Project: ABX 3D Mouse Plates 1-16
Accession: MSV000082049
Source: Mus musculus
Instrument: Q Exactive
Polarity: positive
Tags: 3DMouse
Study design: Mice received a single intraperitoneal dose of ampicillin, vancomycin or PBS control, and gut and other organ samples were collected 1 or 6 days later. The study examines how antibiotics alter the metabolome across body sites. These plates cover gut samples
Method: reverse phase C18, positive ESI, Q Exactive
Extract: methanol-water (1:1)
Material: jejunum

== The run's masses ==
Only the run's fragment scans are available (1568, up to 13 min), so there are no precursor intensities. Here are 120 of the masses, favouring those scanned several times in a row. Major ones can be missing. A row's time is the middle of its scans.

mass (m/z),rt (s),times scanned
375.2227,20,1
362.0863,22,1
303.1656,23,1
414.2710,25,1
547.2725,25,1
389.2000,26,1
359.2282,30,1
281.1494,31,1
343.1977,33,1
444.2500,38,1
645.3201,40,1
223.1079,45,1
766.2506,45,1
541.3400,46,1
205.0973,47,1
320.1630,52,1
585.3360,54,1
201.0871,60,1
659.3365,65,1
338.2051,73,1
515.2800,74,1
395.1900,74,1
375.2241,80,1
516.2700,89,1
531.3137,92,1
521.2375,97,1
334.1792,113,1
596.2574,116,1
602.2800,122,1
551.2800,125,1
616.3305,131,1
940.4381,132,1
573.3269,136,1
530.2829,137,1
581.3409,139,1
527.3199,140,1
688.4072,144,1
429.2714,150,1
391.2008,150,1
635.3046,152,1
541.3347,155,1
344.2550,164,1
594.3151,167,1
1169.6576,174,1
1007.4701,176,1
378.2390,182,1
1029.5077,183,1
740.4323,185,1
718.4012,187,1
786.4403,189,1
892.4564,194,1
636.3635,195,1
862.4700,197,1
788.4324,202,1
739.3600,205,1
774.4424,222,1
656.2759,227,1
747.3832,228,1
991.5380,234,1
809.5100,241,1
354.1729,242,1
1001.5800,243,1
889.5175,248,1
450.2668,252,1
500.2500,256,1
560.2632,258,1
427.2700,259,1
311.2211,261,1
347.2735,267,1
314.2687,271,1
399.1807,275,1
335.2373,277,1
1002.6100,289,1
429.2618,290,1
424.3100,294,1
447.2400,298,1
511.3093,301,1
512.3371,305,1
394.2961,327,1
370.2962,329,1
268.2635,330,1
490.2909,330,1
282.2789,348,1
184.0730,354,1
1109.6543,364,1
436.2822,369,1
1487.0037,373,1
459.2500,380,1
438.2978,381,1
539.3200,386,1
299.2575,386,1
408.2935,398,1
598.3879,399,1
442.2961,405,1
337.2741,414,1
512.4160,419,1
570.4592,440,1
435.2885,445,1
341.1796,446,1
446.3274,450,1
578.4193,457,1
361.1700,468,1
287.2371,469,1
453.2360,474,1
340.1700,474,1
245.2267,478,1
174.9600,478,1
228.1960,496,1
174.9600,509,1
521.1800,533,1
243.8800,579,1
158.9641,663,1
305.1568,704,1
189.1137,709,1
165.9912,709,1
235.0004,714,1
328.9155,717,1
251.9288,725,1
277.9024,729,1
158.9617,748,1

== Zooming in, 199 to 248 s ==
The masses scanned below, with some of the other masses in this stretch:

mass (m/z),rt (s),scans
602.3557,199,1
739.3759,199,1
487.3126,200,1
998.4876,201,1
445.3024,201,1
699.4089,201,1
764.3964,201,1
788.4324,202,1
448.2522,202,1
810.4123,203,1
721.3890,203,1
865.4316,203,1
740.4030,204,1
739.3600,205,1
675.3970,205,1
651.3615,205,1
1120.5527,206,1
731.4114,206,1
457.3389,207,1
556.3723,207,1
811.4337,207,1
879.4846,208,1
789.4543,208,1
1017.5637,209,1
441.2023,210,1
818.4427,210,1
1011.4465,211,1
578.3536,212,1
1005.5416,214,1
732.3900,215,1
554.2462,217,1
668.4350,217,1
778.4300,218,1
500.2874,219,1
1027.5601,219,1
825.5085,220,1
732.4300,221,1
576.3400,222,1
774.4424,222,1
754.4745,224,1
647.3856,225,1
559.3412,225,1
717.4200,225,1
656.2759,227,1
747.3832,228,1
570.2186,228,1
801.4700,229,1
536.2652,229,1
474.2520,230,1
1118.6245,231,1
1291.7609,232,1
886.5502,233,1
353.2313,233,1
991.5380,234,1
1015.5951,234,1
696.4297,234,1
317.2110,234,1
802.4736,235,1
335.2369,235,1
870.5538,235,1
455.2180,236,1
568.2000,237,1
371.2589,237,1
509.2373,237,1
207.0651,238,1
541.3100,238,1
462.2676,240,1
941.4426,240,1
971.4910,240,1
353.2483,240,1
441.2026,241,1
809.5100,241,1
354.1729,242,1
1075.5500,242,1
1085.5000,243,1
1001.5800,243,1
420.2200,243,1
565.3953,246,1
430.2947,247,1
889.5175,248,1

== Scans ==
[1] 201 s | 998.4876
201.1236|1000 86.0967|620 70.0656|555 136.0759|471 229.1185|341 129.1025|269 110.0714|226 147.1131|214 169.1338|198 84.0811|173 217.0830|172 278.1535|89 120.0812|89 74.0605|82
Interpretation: Ion C44H72N9O15S+, likely [M+H]+ of C44H71N9O15S; structure open.
Chance of each structure for C44H71N9O15S [M+H]+: CSCCC(NC(=O)C(CC(C)C)NC(=O)C(Cc1ccc(O)cc1)NC(=O)C(CC(=O)O)NC(=O)C(NC(=O)C(CC(C)C)NC(=O)C(N)CC(=O)O)C(C)O)C(=O)NC(CCCCN)C(=O)O (in silico) (10%); none of these (90%)
Annotated peaks: m/z 201.1236 C9H17N2O3+; m/z 169.1338 C9H17N2O+; m/z 147.1131 C6H15N2O2+; m/z 136.0759 C8H10NO+; m/z 120.0812 C8H10N+; m/z 110.0714 C5H8N3+; m/z 86.0967 C5H12N+; m/z 84.0811 C5H10N+; m/z 74.0605 C3H8NO+; m/z 70.0656 C4H8N+

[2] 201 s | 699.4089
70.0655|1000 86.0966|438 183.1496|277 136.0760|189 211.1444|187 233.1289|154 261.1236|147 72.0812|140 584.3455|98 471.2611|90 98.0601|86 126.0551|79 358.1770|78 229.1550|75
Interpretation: Ion C36H55N6O8+, likely [M+H]+ of C36H54N6O8; structure open. Class: Polypeptides.
Annotated peaks: m/z 584.3455 C31H46N5O6+ (loss of C5H9NO2); m/z 471.2611 C25H35N4O5+; m/z 358.1770 C19H24N3O4+; m/z 261.1236 C14H17N2O3+; m/z 233.1289 C13H17N2O2+; m/z 229.1550 C11H21N2O3+; m/z 211.1444 C11H19N2O2+; m/z 183.1496 C10H19N2O+; m/z 136.0760 C8H10NO+; m/z 126.0551 C6H8NO2+; m/z 98.0601 C5H8NO+; m/z 86.0966 C5H12N+; m/z 72.0812 C4H10N+; m/z 70.0655 C4H8N+

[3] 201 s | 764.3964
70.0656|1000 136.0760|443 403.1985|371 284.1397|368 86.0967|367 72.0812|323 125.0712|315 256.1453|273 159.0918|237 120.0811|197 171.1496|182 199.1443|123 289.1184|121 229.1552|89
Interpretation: [M+H]+ of C39H53N7O9; probably CC(C)C(N)C(=O)NC(C(=O)NC(Cc1ccc(O)cc1)C(=O)N1CCCC1C(=O)NC(Cc1c[nH]c2ccccc12)C(=O)NC(C(=O)O)C(C)O)C(C)C or a near isomer.
Annotated peaks: m/z 289.1184 C15H17N2O4+; m/z 284.1397 C16H18N3O2+; m/z 256.1453 C15H18N3O+; m/z 229.1552 C11H21N2O3+; m/z 199.1443 C10H19N2O2+; m/z 171.1496 C9H19N2O+; m/z 159.0918 C10H11N2+; m/z 136.0760 C8H10NO+; m/z 125.0712 C6H9N2O+; m/z 120.0811 C8H10N+; m/z 86.0967 C5H12N+; m/z 72.0812 C4H10N+; m/z 70.0656 C4H8N+

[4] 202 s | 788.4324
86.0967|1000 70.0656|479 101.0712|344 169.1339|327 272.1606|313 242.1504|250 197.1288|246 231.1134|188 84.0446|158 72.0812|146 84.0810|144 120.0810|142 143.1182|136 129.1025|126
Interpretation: Ion C37H58N9O10+, likely [M+H]+ of C37H57N9O10; structure open.
Annotated peaks: m/z 272.1606 C12H22N3O4+; m/z 242.1504 C11H20N3O3+; m/z 231.1134 C13H15N2O2+; m/z 197.1288 C10H17N2O2+; m/z 169.1339 C9H17N2O+; m/z 143.1182 C7H15N2O+; m/z 120.0810 C8H10N+; m/z 101.0712 C4H9N2O+; m/z 86.0967 C5H12N+; m/z 84.0810 C5H10N+; m/z 84.0446 C4H6NO+; m/z 72.0812 C4H10N+; m/z 70.0656 C4H8N+

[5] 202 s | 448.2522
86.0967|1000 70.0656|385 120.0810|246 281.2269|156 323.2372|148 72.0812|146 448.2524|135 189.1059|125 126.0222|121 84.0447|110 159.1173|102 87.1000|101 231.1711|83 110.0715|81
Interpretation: Ion formula C25H38NO4S+; adduct and structure open. Another ion of the same compound would help confirm this.
Annotated peaks: m/z 448.2524 C25H38NO4S+ precursor; m/z 323.2372 C23H31O+ (loss of C2H7NO3S); m/z 281.2269 C21H29+ (loss of C4H9NO4S); m/z 159.1173 C12H15+; m/z 126.0222 C2H8NO3S+; m/z 120.0810 C8H10N+; m/z 86.0967 C5H12N+; m/z 84.0447 C4H6NO+; m/z 72.0812 C4H10N+; m/z 70.0656 C4H8N+

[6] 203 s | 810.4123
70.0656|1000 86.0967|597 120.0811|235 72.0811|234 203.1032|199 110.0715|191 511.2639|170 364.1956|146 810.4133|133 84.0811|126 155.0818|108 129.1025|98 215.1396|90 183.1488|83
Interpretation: Appears at about the same time as scan 4, and together they fit one molecule, C37H57N9O10, as [M+H]+ there and [M+Na]+ here. So this ion is probably C37H57N9NaO10+.
Annotated peaks: m/z 810.4133 C37H57N9NaO10+ precursor; m/z 215.1396 C10H19N2O3+; m/z 203.1032 C8H15N2O4+; m/z 183.1488 C10H19N2O+; m/z 155.0818 C7H11N2O2+; m/z 120.0811 C8H10N+; m/z 110.0715 C5H8N3+; m/z 86.0967 C5H12N+; m/z 84.0811 C5H10N+; m/z 72.0811 C4H10N+; m/z 70.0656 C4H8N+

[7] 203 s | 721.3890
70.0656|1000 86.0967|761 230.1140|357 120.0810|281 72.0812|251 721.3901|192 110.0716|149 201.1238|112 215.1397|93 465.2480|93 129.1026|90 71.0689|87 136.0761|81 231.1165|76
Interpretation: Comes out with scan 2, and together they fit one molecule, C36H54N6O8, as [M+H]+ there and [M+Na]+ here. From this scan alone: Ion formula probably C33H53N8O10+. Another ion of the same compound would help confirm this.
Annotated peaks: m/z 721.3901 C33H53N8O10+ precursor; m/z 230.1140 C9H16N3O4+; m/z 215.1397 C10H19N2O3+; m/z 201.1238 C9H17N2O3+; m/z 136.0761 C8H10NO+; m/z 120.0810 C8H10N+; m/z 110.0716 C5H8N3+; m/z 86.0967 C5H12N+; m/z 72.0812 C4H10N+; m/z 70.0656 C4H8N+

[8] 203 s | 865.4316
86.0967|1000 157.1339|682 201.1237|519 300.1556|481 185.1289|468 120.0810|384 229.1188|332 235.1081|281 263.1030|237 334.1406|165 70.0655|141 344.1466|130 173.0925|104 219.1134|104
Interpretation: Ion formula probably C39H61N8O14+.
Annotated peaks: m/z 300.1556 C13H22N3O5+; m/z 263.1030 C13H15N2O4+; m/z 235.1081 C12H15N2O3+; m/z 229.1188 C10H17N2O4+; m/z 219.1134 C12H15N2O2+; m/z 201.1237 C9H17N2O3+; m/z 185.1289 C9H17N2O2+; m/z 173.0925 C7H13N2O3+; m/z 157.1339 C8H17N2O+; m/z 120.0810 C8H10N+; m/z 86.0967 C5H12N+; m/z 70.0655 C4H8N+

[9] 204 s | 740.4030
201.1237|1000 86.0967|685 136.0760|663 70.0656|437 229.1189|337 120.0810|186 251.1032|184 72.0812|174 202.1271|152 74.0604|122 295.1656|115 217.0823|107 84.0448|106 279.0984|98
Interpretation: Low-mass fragments fit 136.0760 C8H10NO+, 120.0810 C8H10N+, 86.0967 C5H12N+, 84.0448 C4H6NO+, 74.0604 C3H8NO+, 72.0812 C4H10N+, 70.0656 C4H8N+. Commonly read as 136.0760 (tyrosine immonium), 120.0810 (phenylalanine immonium), 86.0967 (leucine or isoleucine immonium), though other structures fit.

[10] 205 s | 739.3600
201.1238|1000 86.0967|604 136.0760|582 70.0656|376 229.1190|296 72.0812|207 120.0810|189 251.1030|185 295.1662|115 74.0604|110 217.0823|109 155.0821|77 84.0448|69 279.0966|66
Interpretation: Low-mass fragments fit 155.0821 C7H11N2O2+, 136.0760 C8H10NO+, 120.0810 C8H10N+, 86.0967 C5H12N+, 84.0448 C4H6NO+, 74.0604 C3H8NO+, 72.0812 C4H10N+, 70.0656 C4H8N+. Commonly read as 136.0760 (tyrosine immonium), 120.0810 (phenylalanine immonium), 86.0967 (leucine or isoleucine immonium), though other structures fit. Ranked ion formulas (unconfirmed): C43H51N2O9+, score 0.08.

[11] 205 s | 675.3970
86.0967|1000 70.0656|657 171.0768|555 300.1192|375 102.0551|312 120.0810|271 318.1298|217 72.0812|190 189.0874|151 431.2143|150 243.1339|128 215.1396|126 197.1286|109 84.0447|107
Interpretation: Low-mass fragments fit 171.0768 C7H11N2O3+, 120.0810 C8H10N+, 102.0551 C4H8NO2+, 86.0967 C5H12N+, 84.0447 C4H6NO+, 72.0812 C4H10N+, 70.0656 C4H8N+. Commonly read as 120.0810 (phenylalanine immonium), 86.0967 (leucine or isoleucine immonium), 70.0656 (proline immonium), though other structures fit.

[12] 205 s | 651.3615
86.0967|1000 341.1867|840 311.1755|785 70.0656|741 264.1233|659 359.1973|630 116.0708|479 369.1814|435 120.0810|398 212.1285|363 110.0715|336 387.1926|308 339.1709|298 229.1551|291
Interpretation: Ion formula probably C32H51N4O10+.
Annotated peaks: m/z 387.1926 C21H27N2O5+; m/z 369.1814 C21H25N2O4+; m/z 359.1973 C20H27N2O4+; m/z 341.1867 C20H25N2O3+; m/z 339.1709 C20H23N2O3+; m/z 311.1755 C19H23N2O2+; m/z 264.1233 C14H18NO4+; m/z 229.1551 C11H21N2O3+; m/z 212.1285 C11H18NO3+; m/z 120.0810 C8H10N+; m/z 116.0708 C5H10NO2+; m/z 110.0715 C5H8N3+; m/z 86.0967 C5H12N+; m/z 70.0656 C4H8N+

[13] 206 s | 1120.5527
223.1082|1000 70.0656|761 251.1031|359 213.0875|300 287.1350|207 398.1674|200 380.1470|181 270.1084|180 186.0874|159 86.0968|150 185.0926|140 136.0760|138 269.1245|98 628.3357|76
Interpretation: Low-mass fragments fit 136.0760 C8H10NO+, 86.0968 C5H12N+, 70.0656 C4H8N+. Commonly read as 86.0968 (leucine or isoleucine immonium), 70.0656 (proline immonium), though other structures fit.

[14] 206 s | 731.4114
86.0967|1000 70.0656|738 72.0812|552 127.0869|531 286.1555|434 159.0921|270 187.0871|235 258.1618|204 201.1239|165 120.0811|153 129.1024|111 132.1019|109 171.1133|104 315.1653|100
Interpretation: Low-mass fragments fit 171.1133 C8H15N2O2+, 159.0921 C10H11N2+, 127.0869 C6H11N2O+, 120.0811 C8H10N+, 86.0967 C5H12N+, 72.0812 C4H10N+, 70.0656 C4H8N+. Commonly read as 159.0921 (tryptophan immonium), 120.0811 (phenylalanine immonium), 86.0967 (leucine or isoleucine immonium), though other structures fit. Ranked ion formulas (unconfirmed): C39H59N2O11+, score 0.13.

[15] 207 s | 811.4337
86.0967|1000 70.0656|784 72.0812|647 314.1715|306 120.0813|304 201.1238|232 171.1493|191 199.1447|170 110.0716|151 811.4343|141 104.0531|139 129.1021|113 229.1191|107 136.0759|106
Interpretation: Ion C38H60N8NaO10+, likely [M+Na]+ of C38H60N8O10; structure open. Class: Polypeptides. Another ion of the same compound would help confirm this.
Annotated peaks: m/z 811.4343 C38H60N8NaO10+ precursor; m/z 201.1238 C9H17N2O3+; m/z 199.1447 C10H19N2O2+; m/z 171.1493 C9H19N2O+; m/z 136.0759 C8H10NO+; m/z 120.0813 C8H10N+; m/z 110.0716 C5H8N3+; m/z 86.0967 C5H12N+; m/z 72.0812 C4H10N+; m/z 70.0656 C4H8N+

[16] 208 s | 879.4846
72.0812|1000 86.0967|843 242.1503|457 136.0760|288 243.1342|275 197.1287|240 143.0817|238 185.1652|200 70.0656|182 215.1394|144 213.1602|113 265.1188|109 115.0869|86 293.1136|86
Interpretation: Ion formula probably C41H67N8O13+.
Annotated peaks: m/z 293.1136 C14H17N2O5+; m/z 243.1342 C11H19N2O4+; m/z 242.1503 C11H20N3O3+; m/z 215.1394 C10H19N2O3+; m/z 213.1602 C11H21N2O2+; m/z 197.1287 C10H17N2O2+; m/z 185.1652 C10H21N2O+; m/z 143.0817 C6H11N2O2+; m/z 136.0760 C8H10NO+; m/z 115.0869 C5H11N2O+; m/z 86.0967 C5H12N+; m/z 72.0812 C4H10N+; m/z 70.0656 C4H8N+

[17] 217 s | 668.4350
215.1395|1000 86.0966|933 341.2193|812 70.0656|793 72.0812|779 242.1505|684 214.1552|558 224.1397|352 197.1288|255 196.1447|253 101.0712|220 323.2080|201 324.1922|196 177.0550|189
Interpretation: Ion C32H58N7O8+, likely [M+H]+ of C32H57N7O8; structure open.
Annotated peaks: m/z 341.2193 C16H29N4O4+; m/z 242.1505 C11H20N3O3+; m/z 224.1397 C11H18N3O2+; m/z 215.1395 C10H19N2O3+; m/z 214.1552 C10H20N3O2+; m/z 197.1288 C10H17N2O2+; m/z 196.1447 C10H18N3O+; m/z 177.0550 C10H9O3+; m/z 101.0712 C4H9N2O+; m/z 86.0966 C5H12N+; m/z 72.0812 C4H10N+; m/z 70.0656 C4H8N+

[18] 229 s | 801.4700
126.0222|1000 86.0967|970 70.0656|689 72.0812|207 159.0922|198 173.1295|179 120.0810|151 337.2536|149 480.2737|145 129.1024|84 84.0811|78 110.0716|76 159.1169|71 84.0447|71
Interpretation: Low-mass fragments fit 159.1169 C12H15+, 159.0922 C10H11N2+, 120.0810 C8H10N+, 110.0716 C5H8N3+, 86.0967 C5H12N+, 84.0811 C5H10N+, 84.0447 C4H6NO+, 72.0812 C4H10N+, 70.0656 C4H8N+. Commonly read as 159.0922 (tryptophan immonium), 120.0810 (phenylalanine immonium), 86.0967 (leucine or isoleucine immonium), though other structures fit.

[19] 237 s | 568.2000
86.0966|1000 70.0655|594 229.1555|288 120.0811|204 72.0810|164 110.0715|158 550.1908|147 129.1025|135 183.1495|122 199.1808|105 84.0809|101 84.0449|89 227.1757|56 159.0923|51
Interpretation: Neutral losses: H2O to 550.1908. Low-mass fragments fit 159.0923 C10H11N2+, 120.0811 C8H10N+, 110.0715 C5H8N3+, 86.0966 C5H12N+, 84.0809 C5H10N+, 84.0449 C4H6NO+, 72.0810 C4H10N+, 70.0655 C4H8N+. Commonly read as 120.0811 (phenylalanine immonium), 110.0715 (histidine immonium), 70.0655 (proline immonium), though other structures fit. Ranked ion formulas (unconfirmed): C21H34N3O15+, score 0.44.

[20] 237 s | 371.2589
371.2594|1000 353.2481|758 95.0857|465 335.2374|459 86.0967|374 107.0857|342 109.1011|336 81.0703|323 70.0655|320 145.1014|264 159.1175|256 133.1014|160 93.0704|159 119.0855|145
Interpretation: Neutral losses: H2O to 353.2481, 2 H2O to 335.2374. Low-mass fragments fit 159.1175 C12H15+, 145.1014 C11H13+, 133.1014 C10H13+, 119.0855 C9H11+, 109.1011 C8H13+, 107.0857 C8H11+, 95.0857 C7H11+, 93.0704 C7H9+, 86.0967 C5H12N+, 81.0703 C6H9+, 70.0655 C4H8N+. Commonly read as 86.0967 (leucine or isoleucine immonium), 70.0655 (proline immonium), though other structures fit.

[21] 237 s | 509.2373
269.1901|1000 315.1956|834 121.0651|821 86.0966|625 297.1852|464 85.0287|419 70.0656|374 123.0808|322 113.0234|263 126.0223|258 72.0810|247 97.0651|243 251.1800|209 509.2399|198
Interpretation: Low-mass fragments fit 123.0808 C8H11O+, 121.0651 C8H9O+, 113.0234 C5H5O3+, 97.0651 C6H9O+, 86.0966 C5H12N+, 85.0287 C4H5O2+, 72.0810 C4H10N+, 70.0656 C4H8N+. Commonly read as 86.0966 (leucine or isoleucine immonium), 70.0656 (proline immonium), though other structures fit.

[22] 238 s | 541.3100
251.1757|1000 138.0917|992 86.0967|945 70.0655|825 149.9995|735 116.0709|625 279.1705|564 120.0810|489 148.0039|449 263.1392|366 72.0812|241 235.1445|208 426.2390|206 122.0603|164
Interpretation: Low-mass fragments fit 138.0917 C8H12NO+, 122.0603 C7H8NO+, 120.0810 C8H10N+, 116.0709 C5H10NO2+, 86.0967 C5H12N+, 72.0812 C4H10N+, 70.0655 C4H8N+. Commonly read as 120.0810 (phenylalanine immonium), 70.0655 (proline immonium), though other structures fit.

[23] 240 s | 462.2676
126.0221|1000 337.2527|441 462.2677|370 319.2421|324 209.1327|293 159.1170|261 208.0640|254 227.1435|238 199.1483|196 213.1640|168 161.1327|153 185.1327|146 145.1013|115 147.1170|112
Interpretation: Ion formula probably C26H40NO4S+.
Annotated peaks: m/z 462.2677 C26H40NO4S+ precursor; m/z 337.2527 C24H33O+ (loss of C2H7NO3S); m/z 319.2421 C24H31+; m/z 227.1435 C16H19O+; m/z 213.1640 C16H21+; m/z 209.1327 C16H17+; m/z 208.0640 C7H14NO4S+; m/z 199.1483 C15H19+; m/z 185.1327 C14H17+; m/z 161.1327 C12H17+; m/z 159.1170 C12H15+; m/z 147.1170 C11H15+; m/z 145.1013 C11H13+; m/z 126.0221 C2H8NO3S+

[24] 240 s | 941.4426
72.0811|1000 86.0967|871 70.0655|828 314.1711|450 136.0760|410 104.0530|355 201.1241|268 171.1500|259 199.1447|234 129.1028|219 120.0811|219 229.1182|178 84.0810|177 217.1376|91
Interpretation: Low-mass fragments fit 171.1500 C9H19N2O+, 136.0760 C8H10NO+, 120.0811 C8H10N+, 86.0967 C5H12N+, 84.0810 C5H10N+, 72.0811 C4H10N+, 70.0655 C4H8N+. Commonly read as 136.0760 (tyrosine immonium), 120.0811 (phenylalanine immonium), 86.0967 (leucine or isoleucine immonium), though other structures fit.

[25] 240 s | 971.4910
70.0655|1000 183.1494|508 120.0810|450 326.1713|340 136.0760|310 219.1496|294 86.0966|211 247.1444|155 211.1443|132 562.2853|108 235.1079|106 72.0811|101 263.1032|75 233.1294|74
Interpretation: Ion C50H67N8O12+, likely [M+H]+ of C50H66N8O12; structure open.
Annotated peaks: m/z 326.1713 C15H24N3O5+; m/z 247.1444 C14H19N2O2+; m/z 235.1079 C12H15N2O3+; m/z 233.1294 C13H17N2O2+; m/z 219.1496 C13H19N2O+; m/z 211.1443 C11H19N2O2+; m/z 183.1494 C10H19N2O+; m/z 136.0760 C8H10NO+; m/z 120.0810 C8H10N+; m/z 86.0966 C5H12N+; m/z 72.0811 C4H10N+; m/z 70.0655 C4H8N+

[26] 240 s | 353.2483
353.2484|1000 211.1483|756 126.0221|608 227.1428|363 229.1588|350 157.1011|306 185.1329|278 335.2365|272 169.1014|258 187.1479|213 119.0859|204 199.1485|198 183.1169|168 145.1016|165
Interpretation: Ion formula probably C24H33O2+.
Annotated peaks: m/z 353.2484 C24H33O2+ precursor; m/z 335.2365 C24H31O+ (loss of H2O); m/z 229.1588 C16H21O+ (loss of C8H12O); m/z 227.1428 C16H19O+ (loss of C8H14O); m/z 211.1483 C16H19+ (loss of C8H14O2); m/z 199.1485 C15H19+ (loss of C9H14O2); m/z 187.1479 C14H19+ (loss of C10H14O2); m/z 185.1329 C14H17+ (loss of C10H16O2); m/z 183.1169 C14H15+ (loss of C10H18O2); m/z 169.1014 C13H13+ (loss of C11H20O2); m/z 157.1011 C12H13+ (loss of C12H20O2); m/z 145.1016 C11H13+; m/z 119.0859 C9H11+

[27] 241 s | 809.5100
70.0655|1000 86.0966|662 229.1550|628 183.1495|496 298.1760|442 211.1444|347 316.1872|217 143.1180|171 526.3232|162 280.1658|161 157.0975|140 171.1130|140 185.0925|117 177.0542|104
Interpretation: Tentatively CCC(C)C(NC(=O)C(N)CO)C(=O)NC(C(=O)N1CCCC1C(=O)NCC(=O)NC(CC(C)C)C(=O)N1CCCC1C(=O)NC(CC(C)C)C(=O)O)C(C)CC or a related isomer (C39H68N8O10, [M+H]+).
Annotated peaks: m/z 526.3232 C25H44N5O7+; m/z 298.1760 C14H24N3O4+; m/z 280.1658 C14H22N3O3+; m/z 229.1550 C11H21N2O3+; m/z 211.1444 C11H19N2O2+; m/z 185.0925 C8H13N2O3+; m/z 183.1495 C10H19N2O+; m/z 177.0542 C10H9O3+; m/z 171.1130 C8H15N2O2+; m/z 157.0975 C7H13N2O2+; m/z 143.1180 C7H15N2O+; m/z 86.0966 C5H12N+; m/z 70.0655 C4H8N+

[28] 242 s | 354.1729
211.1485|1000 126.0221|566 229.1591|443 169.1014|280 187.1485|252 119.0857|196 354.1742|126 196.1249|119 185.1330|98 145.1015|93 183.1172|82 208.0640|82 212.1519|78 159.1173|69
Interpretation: Low-mass fragments fit 169.1014 C13H13+, 159.1173 C12H15+, 145.1015 C11H13+, 119.0857 C9H11+. Ranked ion formulas (unconfirmed): C18H28NO4S+, score 0.44. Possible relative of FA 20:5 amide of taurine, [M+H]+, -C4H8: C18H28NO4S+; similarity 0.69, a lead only.

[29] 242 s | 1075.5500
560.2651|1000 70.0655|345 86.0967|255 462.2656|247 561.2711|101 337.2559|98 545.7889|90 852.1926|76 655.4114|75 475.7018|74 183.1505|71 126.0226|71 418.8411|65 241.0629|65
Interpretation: Low-mass fragments fit 86.0967 C5H12N+, 70.0655 C4H8N+. Commonly read as 86.0967 (leucine or isoleucine immonium), 70.0655 (proline immonium), though other structures fit.

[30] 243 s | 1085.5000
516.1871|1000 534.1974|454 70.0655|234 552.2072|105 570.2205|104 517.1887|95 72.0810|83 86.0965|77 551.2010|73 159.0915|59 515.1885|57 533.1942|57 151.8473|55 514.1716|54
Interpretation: Low-mass fragments fit 159.0915 C10H11N2+, 86.0965 C5H12N+, 72.0810 C4H10N+, 70.0655 C4H8N+. Commonly read as 70.0655 (proline immonium), though other structures fit.

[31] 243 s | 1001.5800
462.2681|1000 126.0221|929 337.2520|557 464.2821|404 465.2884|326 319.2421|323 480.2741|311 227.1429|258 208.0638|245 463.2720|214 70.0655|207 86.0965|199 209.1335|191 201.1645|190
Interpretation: Low-mass fragments fit 86.0965 C5H12N+, 70.0655 C4H8N+. Commonly read as 86.0965 (leucine or isoleucine immonium), 70.0655 (proline immonium), though other structures fit.

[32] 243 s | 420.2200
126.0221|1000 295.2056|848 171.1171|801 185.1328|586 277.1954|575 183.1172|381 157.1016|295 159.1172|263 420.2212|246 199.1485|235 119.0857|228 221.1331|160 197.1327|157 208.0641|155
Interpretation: Ranked ion formulas (unconfirmed): C23H34NO4S+, score 0.80; C26H31ClN3+, score 0.16. If right, neutral C23H33NO4S, [M+H]+. Assuming C23H34NO4S+: fragment formulas: 295.2056 C21H27O+, 277.1954 C21H25+, 221.1331 C17H17+, 208.0641 C7H14NO4S+, 199.1485 C15H19+, 197.1327 C15H17+, 185.1328 C14H17+, 183.1172 C14H15+, 171.1171 C13H15+, 159.1172 C12H15+, 157.1016 C12H13+, 126.0221 C2H8NO3S+, 119.0857 C9H11+.

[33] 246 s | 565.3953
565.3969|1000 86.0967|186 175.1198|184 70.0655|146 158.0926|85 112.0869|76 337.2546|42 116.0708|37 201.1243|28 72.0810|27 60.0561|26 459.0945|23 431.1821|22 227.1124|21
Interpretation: Tentatively Arg-CA, CC(CCC(=O)NC(CCCNC(=N)N)C(=O)O)C1CCC2C3C(O)CC4CC(O)CCC4(C)C3CC(O)C12C or a related isomer (C30H52N4O6, [M+H]+).
Annotated peaks: m/z 565.3969 C30H53N4O6+ precursor; m/z 201.1243 C9H17N2O3+; m/z 175.1198 C6H15N4O2+; m/z 158.0926 C6H12N3O2+; m/z 116.0708 C5H10NO2+; m/z 112.0869 C5H10N3+; m/z 86.0967 C5H12N+; m/z 72.0810 C4H10N+; m/z 70.0655 C4H8N+

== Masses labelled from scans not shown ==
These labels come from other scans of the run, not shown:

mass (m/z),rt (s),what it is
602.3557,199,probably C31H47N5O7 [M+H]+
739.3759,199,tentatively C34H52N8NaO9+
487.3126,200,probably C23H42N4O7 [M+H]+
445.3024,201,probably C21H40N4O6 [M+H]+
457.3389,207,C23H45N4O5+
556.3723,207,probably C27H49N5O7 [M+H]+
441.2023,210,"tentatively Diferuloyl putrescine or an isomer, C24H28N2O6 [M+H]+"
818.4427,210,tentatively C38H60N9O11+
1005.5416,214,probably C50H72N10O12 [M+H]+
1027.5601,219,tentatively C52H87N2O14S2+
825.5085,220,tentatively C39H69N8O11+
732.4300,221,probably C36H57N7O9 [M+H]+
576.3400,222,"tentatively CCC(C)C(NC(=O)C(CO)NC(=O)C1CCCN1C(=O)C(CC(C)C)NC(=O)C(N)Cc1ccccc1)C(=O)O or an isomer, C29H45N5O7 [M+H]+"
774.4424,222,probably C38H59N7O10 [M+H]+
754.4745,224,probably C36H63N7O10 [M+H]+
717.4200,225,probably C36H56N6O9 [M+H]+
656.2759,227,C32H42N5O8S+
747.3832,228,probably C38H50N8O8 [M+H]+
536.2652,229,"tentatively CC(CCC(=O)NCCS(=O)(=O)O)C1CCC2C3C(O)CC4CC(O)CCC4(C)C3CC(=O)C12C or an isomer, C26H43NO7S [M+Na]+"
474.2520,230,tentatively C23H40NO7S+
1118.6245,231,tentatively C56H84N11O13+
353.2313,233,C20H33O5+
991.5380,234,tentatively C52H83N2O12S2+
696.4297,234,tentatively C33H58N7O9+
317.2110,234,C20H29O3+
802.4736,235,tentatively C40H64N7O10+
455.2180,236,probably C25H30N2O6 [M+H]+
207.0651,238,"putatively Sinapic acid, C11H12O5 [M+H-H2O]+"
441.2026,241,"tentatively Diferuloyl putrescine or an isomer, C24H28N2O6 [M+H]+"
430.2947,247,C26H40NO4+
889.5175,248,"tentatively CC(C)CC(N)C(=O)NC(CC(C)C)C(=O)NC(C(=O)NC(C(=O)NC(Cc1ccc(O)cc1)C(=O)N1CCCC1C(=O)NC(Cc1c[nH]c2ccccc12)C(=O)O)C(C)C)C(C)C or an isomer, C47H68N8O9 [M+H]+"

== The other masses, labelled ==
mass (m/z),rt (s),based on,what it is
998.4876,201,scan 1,probably C44H71N9O15S [M+H]+
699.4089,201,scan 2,probably C36H54N6O8 [M+H]+
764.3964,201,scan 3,"likely CC(C)C(N)C(=O)NC(C(=O)NC(Cc1ccc(O)cc1)C(=O)N1CCCC1C(=O)NC(Cc1c[nH]c2ccccc12)C(=O)NC(C(=O)O)C(C)O)C(C)C or an isomer, C39H53N7O9 [M+H]+"
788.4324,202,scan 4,probably C37H57N9O10 [M+H]+
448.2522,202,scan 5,probably C25H38NO4S+
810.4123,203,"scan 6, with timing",probably [M+Na]+ of the molecule that gives 788.4324 (C37H57N9O10)
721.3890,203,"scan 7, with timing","tentatively C33H53N8O10+, though it may just be [M+Na]+ of the molecule that gives 699.4089 (C36H54N6O8)"
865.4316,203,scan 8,tentatively C39H61N8O14+
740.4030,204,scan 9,unknown
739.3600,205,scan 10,unknown
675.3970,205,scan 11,unknown
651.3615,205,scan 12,tentatively C32H51N4O10+
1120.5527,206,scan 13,unknown
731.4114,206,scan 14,unknown
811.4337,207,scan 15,probably C38H60N8O10 [M+Na]+
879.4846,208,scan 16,tentatively C41H67N8O13+
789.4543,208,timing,probably [M+H]+ of the molecule that gives 811.4337 (C38H60N8O10)
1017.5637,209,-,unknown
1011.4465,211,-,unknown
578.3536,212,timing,probably [M+Na]+ of the molecule that gives 556.3723 (C27H49N5O7)
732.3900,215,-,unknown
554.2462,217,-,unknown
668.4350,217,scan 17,probably C32H57N7O8 [M+H]+
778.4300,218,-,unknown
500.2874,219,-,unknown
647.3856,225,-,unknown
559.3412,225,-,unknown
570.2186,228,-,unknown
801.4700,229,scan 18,unknown
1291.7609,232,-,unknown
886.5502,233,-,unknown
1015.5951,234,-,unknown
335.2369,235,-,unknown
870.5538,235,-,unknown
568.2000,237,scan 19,unknown
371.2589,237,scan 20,unknown
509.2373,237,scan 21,unknown
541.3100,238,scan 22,unknown
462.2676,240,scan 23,tentatively C26H40NO4S+
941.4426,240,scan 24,unknown
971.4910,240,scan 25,probably C50H66N8O12 [M+H]+
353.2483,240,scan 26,tentatively C24H33O2+
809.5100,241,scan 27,"tentatively CCC(C)C(NC(=O)C(N)CO)C(=O)NC(C(=O)N1CCCC1C(=O)NCC(=O)NC(CC(C)C)C(=O)N1CCCC1C(=O)NC(CC(C)C)C(=O)O)C(C)CC or an isomer, C39H68N8O10 [M+H]+"
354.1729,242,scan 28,unknown
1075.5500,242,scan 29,unknown
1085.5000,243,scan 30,unknown
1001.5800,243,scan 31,unknown
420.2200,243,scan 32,unknown
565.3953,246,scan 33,"tentatively Arg-CA or an isomer, C30H52N4O6 [M+H]+"

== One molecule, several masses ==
- At 202 s, 2 masses probably come from one molecule, C37H57N9O10: 788.4324 [M+H]+ and 810.4123 [M+Na]+.
- At 207 s, 2 masses probably come from one molecule, C27H49N5O7: 556.3723 [M+H]+ and 578.3536 [M+Na]+.
- At 207 s, 2 masses probably come from one molecule, C38H60N8O10: 811.4337 [M+Na]+ and 789.4543 [M+H]+.